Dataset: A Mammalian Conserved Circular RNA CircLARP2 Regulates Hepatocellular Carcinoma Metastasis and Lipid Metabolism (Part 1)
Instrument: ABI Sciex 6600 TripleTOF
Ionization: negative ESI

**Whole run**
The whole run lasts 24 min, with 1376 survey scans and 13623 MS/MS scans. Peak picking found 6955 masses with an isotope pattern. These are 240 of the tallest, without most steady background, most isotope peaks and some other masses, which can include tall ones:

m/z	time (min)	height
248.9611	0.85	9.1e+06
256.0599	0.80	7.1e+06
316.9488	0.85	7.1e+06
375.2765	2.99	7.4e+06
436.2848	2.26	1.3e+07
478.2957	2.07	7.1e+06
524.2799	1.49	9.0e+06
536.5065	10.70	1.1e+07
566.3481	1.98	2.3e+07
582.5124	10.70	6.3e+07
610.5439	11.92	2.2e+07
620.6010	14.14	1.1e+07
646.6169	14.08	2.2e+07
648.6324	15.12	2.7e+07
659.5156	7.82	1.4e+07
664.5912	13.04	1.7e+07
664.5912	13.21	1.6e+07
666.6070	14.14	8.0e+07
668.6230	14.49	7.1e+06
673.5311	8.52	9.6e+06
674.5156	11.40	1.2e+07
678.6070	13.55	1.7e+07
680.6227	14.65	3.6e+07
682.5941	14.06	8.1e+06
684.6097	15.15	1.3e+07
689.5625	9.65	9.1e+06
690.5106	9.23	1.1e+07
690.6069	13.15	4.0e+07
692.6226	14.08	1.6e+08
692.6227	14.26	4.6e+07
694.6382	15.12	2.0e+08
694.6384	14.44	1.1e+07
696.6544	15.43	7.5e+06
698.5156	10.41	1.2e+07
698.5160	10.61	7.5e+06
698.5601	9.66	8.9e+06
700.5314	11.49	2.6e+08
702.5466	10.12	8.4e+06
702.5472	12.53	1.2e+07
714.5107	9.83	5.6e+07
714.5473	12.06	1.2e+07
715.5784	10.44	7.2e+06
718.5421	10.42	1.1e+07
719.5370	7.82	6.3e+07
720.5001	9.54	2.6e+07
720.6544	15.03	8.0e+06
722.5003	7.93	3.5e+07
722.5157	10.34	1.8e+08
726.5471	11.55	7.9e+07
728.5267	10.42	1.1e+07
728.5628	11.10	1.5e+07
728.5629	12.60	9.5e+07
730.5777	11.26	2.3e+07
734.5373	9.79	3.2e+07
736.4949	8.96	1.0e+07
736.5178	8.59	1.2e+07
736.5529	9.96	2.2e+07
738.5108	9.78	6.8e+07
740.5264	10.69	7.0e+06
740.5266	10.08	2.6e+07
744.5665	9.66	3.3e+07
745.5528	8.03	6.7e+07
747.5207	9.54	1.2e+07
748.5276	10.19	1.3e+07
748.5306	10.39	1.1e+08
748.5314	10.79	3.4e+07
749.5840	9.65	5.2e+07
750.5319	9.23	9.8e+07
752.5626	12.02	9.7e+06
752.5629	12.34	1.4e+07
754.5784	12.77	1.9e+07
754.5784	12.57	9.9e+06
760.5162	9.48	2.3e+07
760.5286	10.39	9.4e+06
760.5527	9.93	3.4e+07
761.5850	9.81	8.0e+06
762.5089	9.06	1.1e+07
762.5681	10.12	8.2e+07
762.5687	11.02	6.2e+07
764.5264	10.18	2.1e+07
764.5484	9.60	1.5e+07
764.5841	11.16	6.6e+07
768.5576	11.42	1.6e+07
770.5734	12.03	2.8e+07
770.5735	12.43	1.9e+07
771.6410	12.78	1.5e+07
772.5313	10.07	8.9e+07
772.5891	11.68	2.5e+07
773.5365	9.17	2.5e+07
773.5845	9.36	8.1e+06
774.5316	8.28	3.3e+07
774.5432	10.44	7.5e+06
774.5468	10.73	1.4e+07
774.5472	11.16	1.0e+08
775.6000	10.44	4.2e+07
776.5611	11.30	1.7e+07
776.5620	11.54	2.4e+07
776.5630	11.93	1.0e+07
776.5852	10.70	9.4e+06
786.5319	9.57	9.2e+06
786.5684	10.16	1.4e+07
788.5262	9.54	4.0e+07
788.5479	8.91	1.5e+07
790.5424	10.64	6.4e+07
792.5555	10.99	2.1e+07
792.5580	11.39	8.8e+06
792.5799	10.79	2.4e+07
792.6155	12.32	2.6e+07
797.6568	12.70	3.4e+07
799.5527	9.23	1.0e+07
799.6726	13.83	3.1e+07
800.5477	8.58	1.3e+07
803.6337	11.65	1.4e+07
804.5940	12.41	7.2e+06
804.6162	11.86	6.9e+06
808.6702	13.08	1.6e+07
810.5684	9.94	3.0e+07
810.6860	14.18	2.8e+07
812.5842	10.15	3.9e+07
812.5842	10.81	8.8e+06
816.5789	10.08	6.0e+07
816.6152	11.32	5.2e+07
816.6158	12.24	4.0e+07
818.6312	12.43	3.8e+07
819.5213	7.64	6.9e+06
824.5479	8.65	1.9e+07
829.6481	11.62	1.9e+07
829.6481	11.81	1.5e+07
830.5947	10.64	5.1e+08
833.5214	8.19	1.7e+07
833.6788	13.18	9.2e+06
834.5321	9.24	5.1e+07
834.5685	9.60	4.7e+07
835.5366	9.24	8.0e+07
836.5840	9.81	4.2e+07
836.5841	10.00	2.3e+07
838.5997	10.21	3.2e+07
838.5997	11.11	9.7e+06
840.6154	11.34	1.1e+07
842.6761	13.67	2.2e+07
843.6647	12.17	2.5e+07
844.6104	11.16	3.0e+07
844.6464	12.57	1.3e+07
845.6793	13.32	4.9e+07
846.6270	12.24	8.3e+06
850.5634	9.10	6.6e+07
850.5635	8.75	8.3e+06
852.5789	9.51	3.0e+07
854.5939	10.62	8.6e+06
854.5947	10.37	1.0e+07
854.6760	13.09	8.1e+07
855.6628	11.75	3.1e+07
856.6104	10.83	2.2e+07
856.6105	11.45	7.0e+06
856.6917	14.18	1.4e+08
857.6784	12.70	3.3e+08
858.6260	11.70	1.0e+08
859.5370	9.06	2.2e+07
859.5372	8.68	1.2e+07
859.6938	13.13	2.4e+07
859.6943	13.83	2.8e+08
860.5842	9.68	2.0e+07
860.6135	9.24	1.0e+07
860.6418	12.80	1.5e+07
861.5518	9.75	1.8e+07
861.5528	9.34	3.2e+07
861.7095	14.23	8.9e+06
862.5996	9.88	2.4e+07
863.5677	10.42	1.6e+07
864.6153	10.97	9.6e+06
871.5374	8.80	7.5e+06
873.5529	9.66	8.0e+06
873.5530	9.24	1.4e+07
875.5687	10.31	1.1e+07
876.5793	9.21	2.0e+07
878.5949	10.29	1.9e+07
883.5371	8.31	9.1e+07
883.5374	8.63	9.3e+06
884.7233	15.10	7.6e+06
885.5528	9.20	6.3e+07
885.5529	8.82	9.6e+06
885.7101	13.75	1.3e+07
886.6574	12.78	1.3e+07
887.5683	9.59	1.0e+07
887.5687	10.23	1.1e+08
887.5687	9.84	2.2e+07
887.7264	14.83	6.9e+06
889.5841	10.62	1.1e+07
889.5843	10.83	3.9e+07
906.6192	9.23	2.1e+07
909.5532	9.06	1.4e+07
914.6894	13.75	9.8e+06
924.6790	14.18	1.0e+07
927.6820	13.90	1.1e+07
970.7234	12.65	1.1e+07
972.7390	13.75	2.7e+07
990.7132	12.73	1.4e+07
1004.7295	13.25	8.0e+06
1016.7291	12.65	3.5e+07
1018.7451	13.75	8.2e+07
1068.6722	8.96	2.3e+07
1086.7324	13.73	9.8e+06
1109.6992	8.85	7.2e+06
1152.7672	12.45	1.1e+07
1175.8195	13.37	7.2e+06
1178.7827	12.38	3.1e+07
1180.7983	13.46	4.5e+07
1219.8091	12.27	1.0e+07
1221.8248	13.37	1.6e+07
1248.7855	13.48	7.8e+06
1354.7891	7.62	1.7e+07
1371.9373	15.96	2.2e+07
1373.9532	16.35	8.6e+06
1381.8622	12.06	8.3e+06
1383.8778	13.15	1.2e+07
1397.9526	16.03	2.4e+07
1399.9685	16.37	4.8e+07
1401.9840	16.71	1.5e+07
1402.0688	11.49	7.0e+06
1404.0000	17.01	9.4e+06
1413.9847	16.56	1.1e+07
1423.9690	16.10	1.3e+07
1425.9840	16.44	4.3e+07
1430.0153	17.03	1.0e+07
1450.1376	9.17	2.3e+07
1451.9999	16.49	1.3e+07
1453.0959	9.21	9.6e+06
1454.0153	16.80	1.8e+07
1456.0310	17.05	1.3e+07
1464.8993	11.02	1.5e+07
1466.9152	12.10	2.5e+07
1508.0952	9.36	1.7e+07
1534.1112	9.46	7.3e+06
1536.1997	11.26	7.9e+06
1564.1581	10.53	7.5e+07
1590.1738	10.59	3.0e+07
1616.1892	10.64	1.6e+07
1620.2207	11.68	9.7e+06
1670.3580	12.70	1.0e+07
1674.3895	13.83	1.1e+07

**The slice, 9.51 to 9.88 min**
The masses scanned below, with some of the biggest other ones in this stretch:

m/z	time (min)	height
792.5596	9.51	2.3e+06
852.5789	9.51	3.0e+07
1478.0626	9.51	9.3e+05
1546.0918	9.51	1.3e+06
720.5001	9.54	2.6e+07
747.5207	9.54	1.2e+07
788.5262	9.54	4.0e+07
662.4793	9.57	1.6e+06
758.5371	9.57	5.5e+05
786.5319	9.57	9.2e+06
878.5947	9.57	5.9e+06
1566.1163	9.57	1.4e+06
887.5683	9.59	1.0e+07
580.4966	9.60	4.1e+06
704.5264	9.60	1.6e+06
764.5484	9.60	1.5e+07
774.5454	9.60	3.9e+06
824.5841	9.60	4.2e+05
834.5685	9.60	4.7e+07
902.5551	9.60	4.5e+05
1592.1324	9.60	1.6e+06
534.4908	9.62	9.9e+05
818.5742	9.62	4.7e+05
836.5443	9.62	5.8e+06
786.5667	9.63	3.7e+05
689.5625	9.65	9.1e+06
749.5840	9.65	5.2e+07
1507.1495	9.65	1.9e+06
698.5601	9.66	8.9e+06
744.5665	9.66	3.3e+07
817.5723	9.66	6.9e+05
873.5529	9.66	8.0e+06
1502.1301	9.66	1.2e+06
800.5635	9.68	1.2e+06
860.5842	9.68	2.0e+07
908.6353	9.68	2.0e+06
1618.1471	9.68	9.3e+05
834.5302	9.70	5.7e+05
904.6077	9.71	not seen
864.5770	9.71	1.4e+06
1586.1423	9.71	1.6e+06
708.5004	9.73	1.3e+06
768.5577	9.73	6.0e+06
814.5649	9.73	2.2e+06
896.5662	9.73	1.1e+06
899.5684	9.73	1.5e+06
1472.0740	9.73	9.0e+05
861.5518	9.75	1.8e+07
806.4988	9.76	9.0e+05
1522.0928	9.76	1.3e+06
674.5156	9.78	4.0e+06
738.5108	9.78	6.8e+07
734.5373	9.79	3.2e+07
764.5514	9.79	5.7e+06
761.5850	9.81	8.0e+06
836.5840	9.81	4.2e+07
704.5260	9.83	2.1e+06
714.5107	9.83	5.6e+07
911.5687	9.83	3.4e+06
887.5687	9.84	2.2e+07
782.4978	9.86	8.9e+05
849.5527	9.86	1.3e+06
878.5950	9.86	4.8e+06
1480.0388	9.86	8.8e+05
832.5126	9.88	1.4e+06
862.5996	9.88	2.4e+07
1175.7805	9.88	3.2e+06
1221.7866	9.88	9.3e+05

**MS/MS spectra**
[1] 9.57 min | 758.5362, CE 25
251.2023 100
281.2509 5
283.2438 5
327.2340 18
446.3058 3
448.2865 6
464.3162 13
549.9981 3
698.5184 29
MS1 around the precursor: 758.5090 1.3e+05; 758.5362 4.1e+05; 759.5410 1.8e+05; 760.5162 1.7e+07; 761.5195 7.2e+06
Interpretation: Tentative composition C41H77NO9P-. Class: Glycerophospholipids.
Peak formulas, by exact mass: 464.3162 C23H47NO6P-; 327.2340 C22H31O2-; 283.2438 C21H31-; 251.2023 C16H27O2-

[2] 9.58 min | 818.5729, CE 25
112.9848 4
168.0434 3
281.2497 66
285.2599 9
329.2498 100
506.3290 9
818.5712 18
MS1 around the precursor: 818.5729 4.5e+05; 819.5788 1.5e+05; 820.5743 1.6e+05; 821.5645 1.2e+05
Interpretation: C47H81NO8P-; most likely C47H82NO8P as [M-H]-. No structure assigned. Class: Glycerophospholipids.
Peak formulas, by exact mass: 818.5712 C47H81NO8P- precursor; 329.2498 C22H33O2-; 285.2599 C21H33-; 281.2497 C18H33O2-

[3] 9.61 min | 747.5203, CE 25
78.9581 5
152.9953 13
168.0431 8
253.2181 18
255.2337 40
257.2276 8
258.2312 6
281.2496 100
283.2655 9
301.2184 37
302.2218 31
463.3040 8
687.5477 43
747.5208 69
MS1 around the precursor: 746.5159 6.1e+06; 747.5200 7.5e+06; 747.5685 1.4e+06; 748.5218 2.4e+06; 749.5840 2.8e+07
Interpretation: phosphatidylglycerol (or its isomer BMP); PG 16:0_18:1; C40H77O10P; [M-H]-.
Peak formulas, by exact mass: 747.5208 C40H76O10P- precursor; 301.2184 C20H29O2-; 283.2655 C18H35O2-; 281.2496 C18H33O2-; 257.2276 C19H29-; 255.2337 C16H31O2-; 253.2181 C16H29O2-

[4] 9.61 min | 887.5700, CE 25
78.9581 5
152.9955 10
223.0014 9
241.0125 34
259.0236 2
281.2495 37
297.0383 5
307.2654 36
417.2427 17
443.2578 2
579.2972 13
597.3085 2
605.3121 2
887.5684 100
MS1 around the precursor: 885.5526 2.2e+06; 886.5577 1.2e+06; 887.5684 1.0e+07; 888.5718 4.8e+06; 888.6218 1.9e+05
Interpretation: Fragments are those of a phosphatidylinositol. Mass fits PI 18:1_20:2, C47H85O13P, as [M-H]-.
Peak formulas, by exact mass: 887.5684 C47H84O13P- precursor; 605.3121 C29H50O11P-; 579.2972 C27H48O11P-; 443.2578 C23H40O6P-; 417.2427 C21H38O6P-; 307.2654 C20H35O2-; 297.0383 C9H14O9P-; 281.2495 C18H33O2-; 259.0236 C6H12O9P-; 241.0125 C6H10O8P-; 223.0014 C6H8O7P-; 152.9955 C3H6O5P-

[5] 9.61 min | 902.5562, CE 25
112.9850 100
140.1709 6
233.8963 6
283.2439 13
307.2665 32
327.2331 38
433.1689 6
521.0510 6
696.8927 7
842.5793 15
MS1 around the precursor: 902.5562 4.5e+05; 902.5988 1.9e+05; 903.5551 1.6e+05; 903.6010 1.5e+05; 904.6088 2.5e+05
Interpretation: Tentative composition C48H82NNaO11P-. Another ion of the same compound would help confirm this.
Peak formulas, by exact mass: 327.2331 C22H31O2-; 283.2439 C21H31-; 112.9850 C2H2NaO4-

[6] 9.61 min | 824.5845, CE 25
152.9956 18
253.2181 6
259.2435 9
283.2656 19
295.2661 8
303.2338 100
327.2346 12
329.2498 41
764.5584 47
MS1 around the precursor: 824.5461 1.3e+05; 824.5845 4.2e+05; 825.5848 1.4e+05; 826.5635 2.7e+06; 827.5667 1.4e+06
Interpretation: Tentative composition C46H83NO9P-.
Peak formulas, by exact mass: 329.2498 C22H33O2-; 327.2346 C22H31O2-; 303.2338 C20H31O2-; 295.2661 C19H35O2-; 283.2656 C18H35O2-; 259.2435 C19H31-; 253.2181 C16H29O2-; 152.9956 C3H6O5P-

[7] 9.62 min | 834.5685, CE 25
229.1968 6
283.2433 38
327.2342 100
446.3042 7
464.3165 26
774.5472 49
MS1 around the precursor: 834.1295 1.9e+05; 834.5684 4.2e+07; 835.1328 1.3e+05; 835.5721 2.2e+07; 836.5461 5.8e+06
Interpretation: Likely the lipid PC O-38:7 (C46H80NO7P, [M+HCOO]-).
Peak formulas, by exact mass: 774.5472 C45H77NO7P- loss of C2H4O2; 464.3165 C23H47NO6P-; 446.3042 C23H45NO5P-; 327.2342 C22H31O2-; 283.2433 C21H31-; 229.1968 C17H25-

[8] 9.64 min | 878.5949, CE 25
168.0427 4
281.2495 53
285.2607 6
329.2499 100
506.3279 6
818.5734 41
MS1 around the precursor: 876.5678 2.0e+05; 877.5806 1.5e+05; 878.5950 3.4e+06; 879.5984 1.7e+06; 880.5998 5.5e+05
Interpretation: Level 3: PC 18:1_22:5 | C48H84NO8P | [M+HCOO]-. Double-bond positions are not determined.
Peak formulas, by exact mass: 818.5734 C47H81NO8P- loss of C2H4O2; 506.3279 C25H49NO7P-; 329.2499 C22H33O2-; 281.2495 C18H33O2-

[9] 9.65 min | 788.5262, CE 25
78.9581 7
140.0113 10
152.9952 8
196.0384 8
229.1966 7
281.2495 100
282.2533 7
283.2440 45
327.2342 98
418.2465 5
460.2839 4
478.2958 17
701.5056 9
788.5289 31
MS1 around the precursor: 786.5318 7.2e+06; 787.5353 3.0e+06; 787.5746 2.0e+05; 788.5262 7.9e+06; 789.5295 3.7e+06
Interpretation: Lipid: PE 18:1_22:6 (C45H76NO8P, [M-H]-).
Peak formulas, by exact mass: 788.5289 C45H75NO8P- precursor; 478.2958 C23H45NO7P-; 327.2342 C22H31O2-; 283.2440 C21H31-; 281.2495 C18H33O2-; 229.1966 C17H25-; 196.0384 C5H11NO5P-; 140.0113 C2H7NO4P-

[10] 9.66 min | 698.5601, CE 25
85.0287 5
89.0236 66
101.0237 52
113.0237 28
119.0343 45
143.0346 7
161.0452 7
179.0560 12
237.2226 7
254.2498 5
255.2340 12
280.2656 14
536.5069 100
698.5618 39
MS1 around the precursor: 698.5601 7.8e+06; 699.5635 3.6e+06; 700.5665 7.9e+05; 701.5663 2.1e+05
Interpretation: C40H76NO8-; most likely C40H77NO8 as [M-H]-. No structure assigned.

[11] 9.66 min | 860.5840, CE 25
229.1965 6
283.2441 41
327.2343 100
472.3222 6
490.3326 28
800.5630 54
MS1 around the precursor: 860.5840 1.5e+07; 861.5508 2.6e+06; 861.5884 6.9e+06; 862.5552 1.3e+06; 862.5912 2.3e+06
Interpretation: Tentatively the lipid PC O-40:8 (C48H82NO7P, [M+HCOO]-).
Peak formulas, by exact mass: 800.5630 C47H79NO7P- loss of C2H4O2; 490.3326 C25H49NO6P-; 327.2343 C22H31O2-; 283.2441 C21H31-; 229.1965 C17H25-

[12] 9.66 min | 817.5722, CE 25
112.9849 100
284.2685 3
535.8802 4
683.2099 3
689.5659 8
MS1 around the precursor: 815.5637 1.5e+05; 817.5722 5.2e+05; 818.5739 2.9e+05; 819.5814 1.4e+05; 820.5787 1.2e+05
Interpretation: Tentative composition C41H83N2NaO10P-. Another ion of the same compound would help confirm this.

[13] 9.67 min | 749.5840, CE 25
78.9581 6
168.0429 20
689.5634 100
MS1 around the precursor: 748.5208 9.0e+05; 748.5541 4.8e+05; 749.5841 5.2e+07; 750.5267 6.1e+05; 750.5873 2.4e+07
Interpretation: C40H82N2O8P-; most likely C39H81N2O6P as [M+HCOO]-. No structure assigned. Class: Sphingolipids.
Peak formulas, by exact mass: 689.5634 C38H78N2O6P- loss of C2H4O2; 168.0429 C4H11NO4P-

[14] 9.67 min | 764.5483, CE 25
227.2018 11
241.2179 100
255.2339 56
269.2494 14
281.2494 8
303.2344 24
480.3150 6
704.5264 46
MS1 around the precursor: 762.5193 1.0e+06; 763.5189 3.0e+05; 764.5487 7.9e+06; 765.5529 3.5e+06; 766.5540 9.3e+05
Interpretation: The fragments point to phosphatidylcholine: PC 15:0_16:0, C39H78NO8P, [M+HCOO]-.
Peak formulas, by exact mass: 704.5264 C38H75NO8P- loss of C2H4O2; 303.2344 C20H31O2-; 281.2494 C18H33O2-; 269.2494 C17H33O2-; 255.2339 C16H31O2-; 241.2179 C15H29O2-; 227.2018 C14H27O2-

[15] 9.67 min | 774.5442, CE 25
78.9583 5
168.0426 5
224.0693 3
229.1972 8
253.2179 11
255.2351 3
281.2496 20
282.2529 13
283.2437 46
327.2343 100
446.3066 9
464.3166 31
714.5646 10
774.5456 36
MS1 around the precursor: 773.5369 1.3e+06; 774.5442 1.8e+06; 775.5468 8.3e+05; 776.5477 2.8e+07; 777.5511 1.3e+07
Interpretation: Comes out with scan 7, which has this ion among its fragments, so it may be a piece broken off in the ion source. Without that clue: Composition C45H77NO7P-; not identified further. Class: Glycerophospholipids.
Peak formulas, by exact mass: 774.5456 C45H77NO7P- precursor; 464.3166 C23H47NO6P-; 446.3066 C23H45NO5P-; 327.2343 C22H31O2-; 283.2437 C21H31-; 281.2496 C18H33O2-; 253.2179 C16H29O2-; 229.1972 C17H25-

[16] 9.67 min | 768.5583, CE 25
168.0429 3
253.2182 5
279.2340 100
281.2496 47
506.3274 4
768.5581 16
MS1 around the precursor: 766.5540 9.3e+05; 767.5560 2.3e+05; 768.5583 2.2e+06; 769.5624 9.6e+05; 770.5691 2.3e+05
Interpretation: C43H79NO8P-; most likely C43H80NO8P as [M-H]-. No structure assigned. Class: Glycerophospholipids.
Possible structures for C43H80NO8P [M-H]- (probability): PE-NMe2(18:2(9Z,12Z)/18:1(9Z)), CCCCCC=CCC=CCCCCCCCC(=O)OCC(COP(=O)(O)OCCN(C)C)OC(=O)CCCCCCCC=CCCCCCCCC: 0.14; PE-NMe2(18:1(9Z)/18:2(9Z,12Z)), CCCCCC=CCC=CCCCCCCCC(=O)OC(COC(=O)CCCCCCCC=CCCCCCCCC)COP(=O)(O)OCCN(C)C: 0.03; none of these: 0.83
Peak formulas, by exact mass: 768.5581 C43H79NO8P- precursor; 281.2496 C18H33O2-; 279.2340 C18H31O2-; 253.2182 C16H29O2-

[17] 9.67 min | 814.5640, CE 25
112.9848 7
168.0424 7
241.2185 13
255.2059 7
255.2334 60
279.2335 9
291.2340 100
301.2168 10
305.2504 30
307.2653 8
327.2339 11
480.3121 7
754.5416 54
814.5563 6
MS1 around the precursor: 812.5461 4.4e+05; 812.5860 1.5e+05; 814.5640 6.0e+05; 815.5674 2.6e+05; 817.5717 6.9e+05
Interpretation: Appears at about the same time as scan 16, and the two masses fit one molecule, C43H80NO8P, as [M-H]- there and [M+HCOO]- here. Fragments are those of a phosphatidylcholine. Mass fits PC 16:0_19:3, C43H80NO8P, as [M+HCOO]-.
Peak formulas, by exact mass: 814.5563 C44H81NO10P- precursor; 754.5416 C42H77NO8P- loss of C2H4O2; 480.3121 C23H47NO7P-; 327.2339 C22H31O2-; 307.2653 C20H35O2-; 305.2504 C20H33O2-; 291.2340 C19H31O2-; 279.2335 C18H31O2-; 255.2334 C16H31O2-; 241.2185 C15H29O2-

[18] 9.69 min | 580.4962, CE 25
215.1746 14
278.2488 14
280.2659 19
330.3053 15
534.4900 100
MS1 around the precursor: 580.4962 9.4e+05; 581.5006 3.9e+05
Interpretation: Composition C35H66NO5-; not identified further.
Peak formulas, by exact mass: 534.4900 C34H64NO3- loss of CH2O2; 280.2659 C18H34NO-

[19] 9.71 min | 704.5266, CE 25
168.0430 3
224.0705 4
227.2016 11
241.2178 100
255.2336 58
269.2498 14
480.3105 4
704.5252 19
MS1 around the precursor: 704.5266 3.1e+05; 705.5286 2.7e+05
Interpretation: Comes out with scan 14, whose fragments include this mass, so it may be a piece formed before the scan. Going by this scan only: Composition C38H75NO8P-; not identified further. Class: Glycerophospholipids.
Peak formulas, by exact mass: 704.5252 C38H75NO8P- precursor; 269.2498 C17H33O2-; 255.2336 C16H31O2-; 241.2178 C15H29O2-; 227.2016 C14H27O2-

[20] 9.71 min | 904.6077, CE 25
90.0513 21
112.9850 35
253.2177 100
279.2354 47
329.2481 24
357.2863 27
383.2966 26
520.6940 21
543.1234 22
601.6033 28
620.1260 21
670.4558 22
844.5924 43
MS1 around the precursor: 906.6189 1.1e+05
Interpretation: phosphatidylcholine; PC 16:1_26:6; C50H86NO8P; [M+HCOO]-.
Peak formulas, by exact mass: 383.2966 C26H39O2-; 253.2177 C16H29O2-

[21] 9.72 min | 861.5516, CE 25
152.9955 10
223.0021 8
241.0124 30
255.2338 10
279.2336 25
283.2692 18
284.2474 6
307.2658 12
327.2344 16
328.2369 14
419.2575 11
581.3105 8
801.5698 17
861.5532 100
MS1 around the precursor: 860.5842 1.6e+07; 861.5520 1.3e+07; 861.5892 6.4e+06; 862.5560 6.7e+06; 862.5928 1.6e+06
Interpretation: Lipid: PI 36:2 (C45H83O13P, [M-H]-).
Peak formulas, by exact mass: 861.5532 C45H82O13P- precursor; 581.3105 C27H50O11P-; 419.2575 C21H40O6P-; 327.2344 C22H31O2-; 307.2658 C20H35O2-; 279.2336 C18H31O2-; 255.2338 C16H31O2-; 241.0124 C6H10O8P-; 223.0021 C6H8O7P-; 152.9955 C3H6O5P-

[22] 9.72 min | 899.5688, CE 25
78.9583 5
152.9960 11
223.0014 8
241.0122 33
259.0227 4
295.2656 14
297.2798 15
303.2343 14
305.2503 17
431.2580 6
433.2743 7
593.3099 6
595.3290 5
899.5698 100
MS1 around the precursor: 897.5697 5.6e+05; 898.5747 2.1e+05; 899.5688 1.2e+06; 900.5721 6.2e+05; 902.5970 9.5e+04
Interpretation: [M-H]- of PI 39:4, C48H85O13P (rule-based lipid annotation).
Peak formulas, by exact mass: 899.5698 C48H84O13P- precursor; 593.3099 C28H50O11P-; 433.2743 C22H42O6P-; 431.2580 C22H40O6P-; 305.2503 C20H33O2-; 303.2343 C20H31O2-; 295.2656 C19H35O2-; 259.0227 C6H12O9P-; 241.0122 C6H10O8P-; 223.0014 C6H8O7P-; 152.9960 C3H6O5P-; 78.9583 O3P-

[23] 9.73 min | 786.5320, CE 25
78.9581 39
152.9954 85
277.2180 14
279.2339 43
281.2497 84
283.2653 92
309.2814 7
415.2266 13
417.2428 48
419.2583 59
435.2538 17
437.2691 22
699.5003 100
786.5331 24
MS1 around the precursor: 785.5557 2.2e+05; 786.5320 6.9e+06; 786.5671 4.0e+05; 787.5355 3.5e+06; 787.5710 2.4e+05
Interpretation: Elutes with scan 14, and together they fit one molecule, C39H78NO8P, as [M+HCOO]- there and [M-H+HCOONa]- here. Without that clue: Fragments are those of a phosphatidylserine. Mass fits PS 36:2, C42H78NO10P, as [M-H]-.
Peak formulas, by exact mass: 786.5331 C42H77NO10P- precursor; 699.5003 C39H72O8P- loss of C3H5NO2; 437.2691 C21H42O7P-; 435.2538 C21H40O7P-; 419.2583 C21H40O6P-; 417.2428 C21H38O6P-; 415.2266 C21H36O6P-; 309.2814 C20H37O2-; 283.2653 C18H35O2-; 281.2497 C18H33O2-; 279.2339 C18H31O2-; 277.2180 C18H29O2-; 152.9954 C3H6O5P-

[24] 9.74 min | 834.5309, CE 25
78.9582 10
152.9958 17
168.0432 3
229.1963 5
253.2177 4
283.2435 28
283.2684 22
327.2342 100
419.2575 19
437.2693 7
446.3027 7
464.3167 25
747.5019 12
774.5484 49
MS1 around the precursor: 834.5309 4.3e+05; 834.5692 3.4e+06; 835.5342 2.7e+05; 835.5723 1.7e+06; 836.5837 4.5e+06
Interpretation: Composition C46H77NO10P-; not identified further. Class: Glycerophospholipids.
Peak formulas, by exact mass: 464.3167 C23H47NO6P-; 437.2693 C21H42O7P-; 419.2575 C21H40O6P-; 327.2342 C22H31O2-; 283.2435 C21H31-; 229.1963 C17H25-; 152.9958 C3H6O5P-

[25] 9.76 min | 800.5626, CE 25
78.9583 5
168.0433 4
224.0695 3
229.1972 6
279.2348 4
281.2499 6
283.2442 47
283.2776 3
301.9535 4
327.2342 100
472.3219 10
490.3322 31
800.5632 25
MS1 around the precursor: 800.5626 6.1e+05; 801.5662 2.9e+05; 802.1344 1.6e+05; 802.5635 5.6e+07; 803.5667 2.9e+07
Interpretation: Comes out with scan 11, whose fragments include this mass, so it may be a piece broken off in the ion source. From this scan alone: C47H79NO7P-; most likely C47H80NO7P as [M-H]-. No structure assigned. Class: Glycerophospholipids.
Peak formulas, by exact mass: 800.5632 C47H79NO7P- precursor; 490.3322 C25H49NO6P-; 472.3219 C25H47NO5P-; 327.2342 C22H31O2-; 283.2442 C21H31-; 281.2499 C18H33O2-; 229.1972 C17H25-; 168.0433 C4H11NO4P-

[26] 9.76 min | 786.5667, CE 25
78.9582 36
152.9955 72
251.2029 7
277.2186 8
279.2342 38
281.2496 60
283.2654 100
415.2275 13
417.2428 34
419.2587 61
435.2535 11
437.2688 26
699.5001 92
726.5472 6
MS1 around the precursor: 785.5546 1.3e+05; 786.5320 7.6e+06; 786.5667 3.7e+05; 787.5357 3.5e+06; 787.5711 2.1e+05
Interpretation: Tentative composition C43H81NO9P-. The spectrum may be mixed.
Peak formulas, by exact mass: 726.5472 C41H77NO7P- loss of C2H4O2; 699.5001 C39H72O8P- loss of C4H9NO; 437.2688 C21H42O7P-; 435.2535 C21H40O7P-; 419.2587 C21H40O6P-; 417.2428 C21H38O6P-; 415.2275 C21H36O6P-; 283.2654 C18H35O2-; 281.2496 C18H33O2-; 279.2342 C18H31O2-; 277.2186 C18H29O2-; 251.2029 C16H27O2-; 152.9955 C3H6O5P-

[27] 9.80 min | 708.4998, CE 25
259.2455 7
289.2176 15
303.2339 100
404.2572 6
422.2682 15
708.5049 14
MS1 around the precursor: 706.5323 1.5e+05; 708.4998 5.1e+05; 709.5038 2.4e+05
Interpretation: C40H71NO7P-; most likely C40H72NO7P as [M-H]-. No structure assigned. Class: Glycerophospholipids.
Peak formulas, by exact mass: 708.5049 C40H71NO7P- precursor; 422.2682 C20H41NO6P-; 404.2572 C20H39NO5P-; 303.2339 C20H31O2-; 289.2176 C19H29O2-

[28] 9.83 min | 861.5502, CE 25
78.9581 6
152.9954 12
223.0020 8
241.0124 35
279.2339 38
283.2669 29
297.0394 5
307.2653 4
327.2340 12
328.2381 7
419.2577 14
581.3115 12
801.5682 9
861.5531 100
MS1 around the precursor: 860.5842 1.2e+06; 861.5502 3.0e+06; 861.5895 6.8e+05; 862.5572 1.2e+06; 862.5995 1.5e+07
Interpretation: C45H82O13P-; most likely C45H83O13P as [M-H]-. No structure assigned. Class: Glycerophospholipids.
Peak formulas, by exact mass: 861.5531 C45H82O13P- precursor; 581.3115 C27H50O11P-; 419.2577 C21H40O6P-; 327.2340 C22H31O2-; 307.2653 C20H35O2-; 297.0394 C9H14O9P-; 279.2339 C18H31O2-; 241.0124 C6H10O8P-; 223.0020 C6H8O7P-; 152.9954 C3H6O5P-

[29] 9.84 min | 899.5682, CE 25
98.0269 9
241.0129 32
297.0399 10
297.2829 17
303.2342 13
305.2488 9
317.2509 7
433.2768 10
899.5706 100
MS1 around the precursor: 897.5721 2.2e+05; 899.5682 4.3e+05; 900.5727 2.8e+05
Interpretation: C48H84O13P-; most likely C48H85O13P as [M-H]-. No structure assigned. Class: Glycerophospholipids.
Peak formulas, by exact mass: 899.5706 C48H84O13P- precursor; 433.2768 C29H37O3-; 305.2488 C20H33O2-; 303.2342 C20H31O2-; 297.0399 C9H14O9P-; 241.0129 C6H10O8P-

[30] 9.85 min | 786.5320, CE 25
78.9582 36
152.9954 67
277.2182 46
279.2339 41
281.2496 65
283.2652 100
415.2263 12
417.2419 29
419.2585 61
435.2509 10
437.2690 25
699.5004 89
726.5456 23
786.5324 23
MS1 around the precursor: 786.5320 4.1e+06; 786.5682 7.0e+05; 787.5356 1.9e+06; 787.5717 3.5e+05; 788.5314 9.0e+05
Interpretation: Comes out with scan 14, and the two masses fit one molecule, C39H78NO8P, as [M+HCOO]- there and [M-H+HCOONa]- here. From this scan alone: Lipid: PS 36:2 (C42H78NO10P, [M-H]-). Only the total of carbons and double bonds is known.
Peak formulas, by exact mass: 786.5324 C42H77NO10P- precursor; 699.5004 C39H72O8P- loss of C3H5NO2; 437.2690 C21H42O7P-; 419.2585 C21H40O6P-; 417.2419 C21H38O6P-; 415.2263 C21H36O6P-; 283.2652 C18H35O2-; 281.2496 C18H33O2-; 279.2339 C18H31O2-; 277.2182 C18H29O2-; 152.9954 C3H6O5P-

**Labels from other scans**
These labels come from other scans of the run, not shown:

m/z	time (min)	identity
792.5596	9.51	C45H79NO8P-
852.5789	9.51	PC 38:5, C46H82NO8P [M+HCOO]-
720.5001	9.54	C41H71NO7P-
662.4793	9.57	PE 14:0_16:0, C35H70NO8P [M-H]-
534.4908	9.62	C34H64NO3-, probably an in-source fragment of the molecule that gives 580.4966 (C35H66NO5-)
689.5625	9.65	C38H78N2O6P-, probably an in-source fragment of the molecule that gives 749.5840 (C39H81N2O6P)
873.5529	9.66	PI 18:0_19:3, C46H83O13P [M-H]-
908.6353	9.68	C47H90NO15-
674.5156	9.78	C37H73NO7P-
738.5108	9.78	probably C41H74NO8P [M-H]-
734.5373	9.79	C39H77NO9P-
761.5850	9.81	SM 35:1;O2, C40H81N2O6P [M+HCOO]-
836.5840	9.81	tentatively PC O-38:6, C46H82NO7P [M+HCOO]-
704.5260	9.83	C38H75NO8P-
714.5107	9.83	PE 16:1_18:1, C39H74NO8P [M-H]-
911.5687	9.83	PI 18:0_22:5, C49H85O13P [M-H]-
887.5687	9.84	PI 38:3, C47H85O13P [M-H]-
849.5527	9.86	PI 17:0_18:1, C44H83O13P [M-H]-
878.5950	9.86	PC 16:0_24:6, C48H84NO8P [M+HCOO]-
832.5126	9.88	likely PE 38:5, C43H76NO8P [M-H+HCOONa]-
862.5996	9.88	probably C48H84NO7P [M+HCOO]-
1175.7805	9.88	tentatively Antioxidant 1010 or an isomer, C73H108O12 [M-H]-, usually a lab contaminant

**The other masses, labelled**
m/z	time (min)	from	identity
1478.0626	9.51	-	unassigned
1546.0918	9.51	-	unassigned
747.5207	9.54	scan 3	PG 16:0_18:1 or its isomer BMP, C40H77O10P [M-H]-
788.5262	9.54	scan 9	PE 18:1_22:6, C45H76NO8P [M-H]-
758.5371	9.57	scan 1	tentatively C41H77NO9P-
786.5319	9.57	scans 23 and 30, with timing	PS 36:2, C42H78NO10P [M-H]-, though it may just be [M-H+HCOONa]- of the molecule that gives 764.5484 (PC 15:0_16:0)
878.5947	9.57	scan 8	PC 18:1_22:5, C48H84NO8P [M+HCOO]-
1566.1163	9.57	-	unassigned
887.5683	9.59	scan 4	PI 18:1_20:2, C47H85O13P [M-H]-
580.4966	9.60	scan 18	C35H66NO5-
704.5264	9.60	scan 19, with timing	C38H75NO8P-, probably an in-source fragment of the molecule that gives 764.5484 (PC 15:0_16:0)
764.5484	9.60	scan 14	PC 15:0_16:0, C39H78NO8P [M+HCOO]-
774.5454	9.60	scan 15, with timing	C45H77NO7P-, probably an in-source fragment of the molecule that gives 834.5685 (likely PC O-38:7)
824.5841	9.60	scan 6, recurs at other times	tentatively C46H83NO9P- (perhaps background, or a peak's tail)
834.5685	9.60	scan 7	likely PC O-38:7, C46H80NO7P [M+HCOO]-
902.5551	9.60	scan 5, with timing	probably [M+HCOO+HCOONa]- of the molecule that gives 834.5685 (likely PC O-38:7)
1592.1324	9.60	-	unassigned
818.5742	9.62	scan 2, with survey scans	probably an isotope peak of 817.5723, and not the ion that its scan alone suggests
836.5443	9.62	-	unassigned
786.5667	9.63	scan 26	tentatively C43H81NO9P- (the spectrum may be mixed)
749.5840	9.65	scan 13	probably C39H81N2O6P [M+HCOO]-
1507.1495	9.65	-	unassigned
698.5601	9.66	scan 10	probably C40H77NO8 [M-H]-
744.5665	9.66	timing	probably [M+HCOO]- of the molecule that gives 698.5601 (C40H77NO8)
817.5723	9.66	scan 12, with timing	probably [M+HCOO+HCOONa]- of the molecule that gives 749.5840 (C39H81N2O6P)
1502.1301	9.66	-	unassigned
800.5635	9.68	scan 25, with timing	C47H79NO7P-, probably an in-source fragment of the molecule that gives 860.5842 (tentatively PC O-40:8)
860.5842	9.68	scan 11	tentatively PC O-40:8, C48H82NO7P [M+HCOO]-
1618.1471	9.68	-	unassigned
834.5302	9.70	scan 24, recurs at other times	C46H77NO10P- (perhaps background, or a peak's tail)
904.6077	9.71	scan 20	PC 16:1_26:6, C50H86NO8P [M+HCOO]- (not in the survey scan, so doubtful)
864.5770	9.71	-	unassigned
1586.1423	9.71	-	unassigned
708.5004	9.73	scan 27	probably C40H72NO7P [M-H]-
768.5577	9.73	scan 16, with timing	probably [M-H]- of the molecule that gives 814.5649 (PC 16:0_19:3)
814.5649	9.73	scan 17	PC 16:0_19:3, C43H80NO8P [M+HCOO]-
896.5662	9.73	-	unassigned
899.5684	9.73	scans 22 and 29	PI 39:4, C48H85O13P [M-H]-
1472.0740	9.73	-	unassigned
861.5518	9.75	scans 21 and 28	PI 36:2, C45H83O13P [M-H]-
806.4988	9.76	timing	probably [M-H+HCOONa]- of the molecule that gives 738.5108 (C41H74NO8P)
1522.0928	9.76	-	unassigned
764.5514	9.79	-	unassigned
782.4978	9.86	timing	probably [M-H+HCOONa]- of the molecule that gives 714.5107 (PE 16:1_18:1)
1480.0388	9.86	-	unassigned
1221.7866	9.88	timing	probably [M+HCOO]- of the molecule that gives 1175.7805 (tentatively Antioxidant 1010 or an isomer), usually a lab contaminant

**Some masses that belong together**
- At 9.60 min, 3 masses probably come from one molecule, likely PC O-38:7 (C46H80NO7P): 834.5685 [M+HCOO]-, 902.5551 [M+HCOO+HCOONa]- and 774.5454 fragment.
- At 9.60 min, 2 masses probably come from one molecule, PC 15:0_16:0 (C39H78NO8P): 764.5484 [M+HCOO]- and 704.5264 fragment.
- At 9.65 min, 3 masses probably come from one molecule, C39H81N2O6P: 749.5840 [M+HCOO]-, 817.5723 [M+HCOO+HCOONa]- and 689.5625 fragment.
- At 9.66 min, 2 masses probably come from one molecule, C40H77NO8: 698.5601 [M-H]- and 744.5665 [M+HCOO]-.
- At 9.68 min, 2 masses probably come from one molecule, tentatively PC O-40:8 (C48H82NO7P): 860.5842 [M+HCOO]- and 800.5635 fragment.
- At 9.73 min, 2 masses probably come from one molecule, PC 16:0_19:3 (C43H80NO8P): 814.5649 [M+HCOO]- and 768.5577 [M-H]-.
- At 9.78 min, 2 masses probably come from one molecule, C41H74NO8P: 738.5108 [M-H]- and 806.4988 [M-H+HCOONa]-.
- At 9.83 min, 2 masses probably come from one molecule, PE 16:1_18:1 (C39H74NO8P): 714.5107 [M-H]- and 782.4978 [M-H+HCOONa]-.
- At 9.88 min, 2 masses probably come from one molecule, tentatively Antioxidant 1010 or an isomer (C73H108O12), usually a lab contaminant: 1175.7805 [M-H]- and 1221.7866 [M+HCOO]-.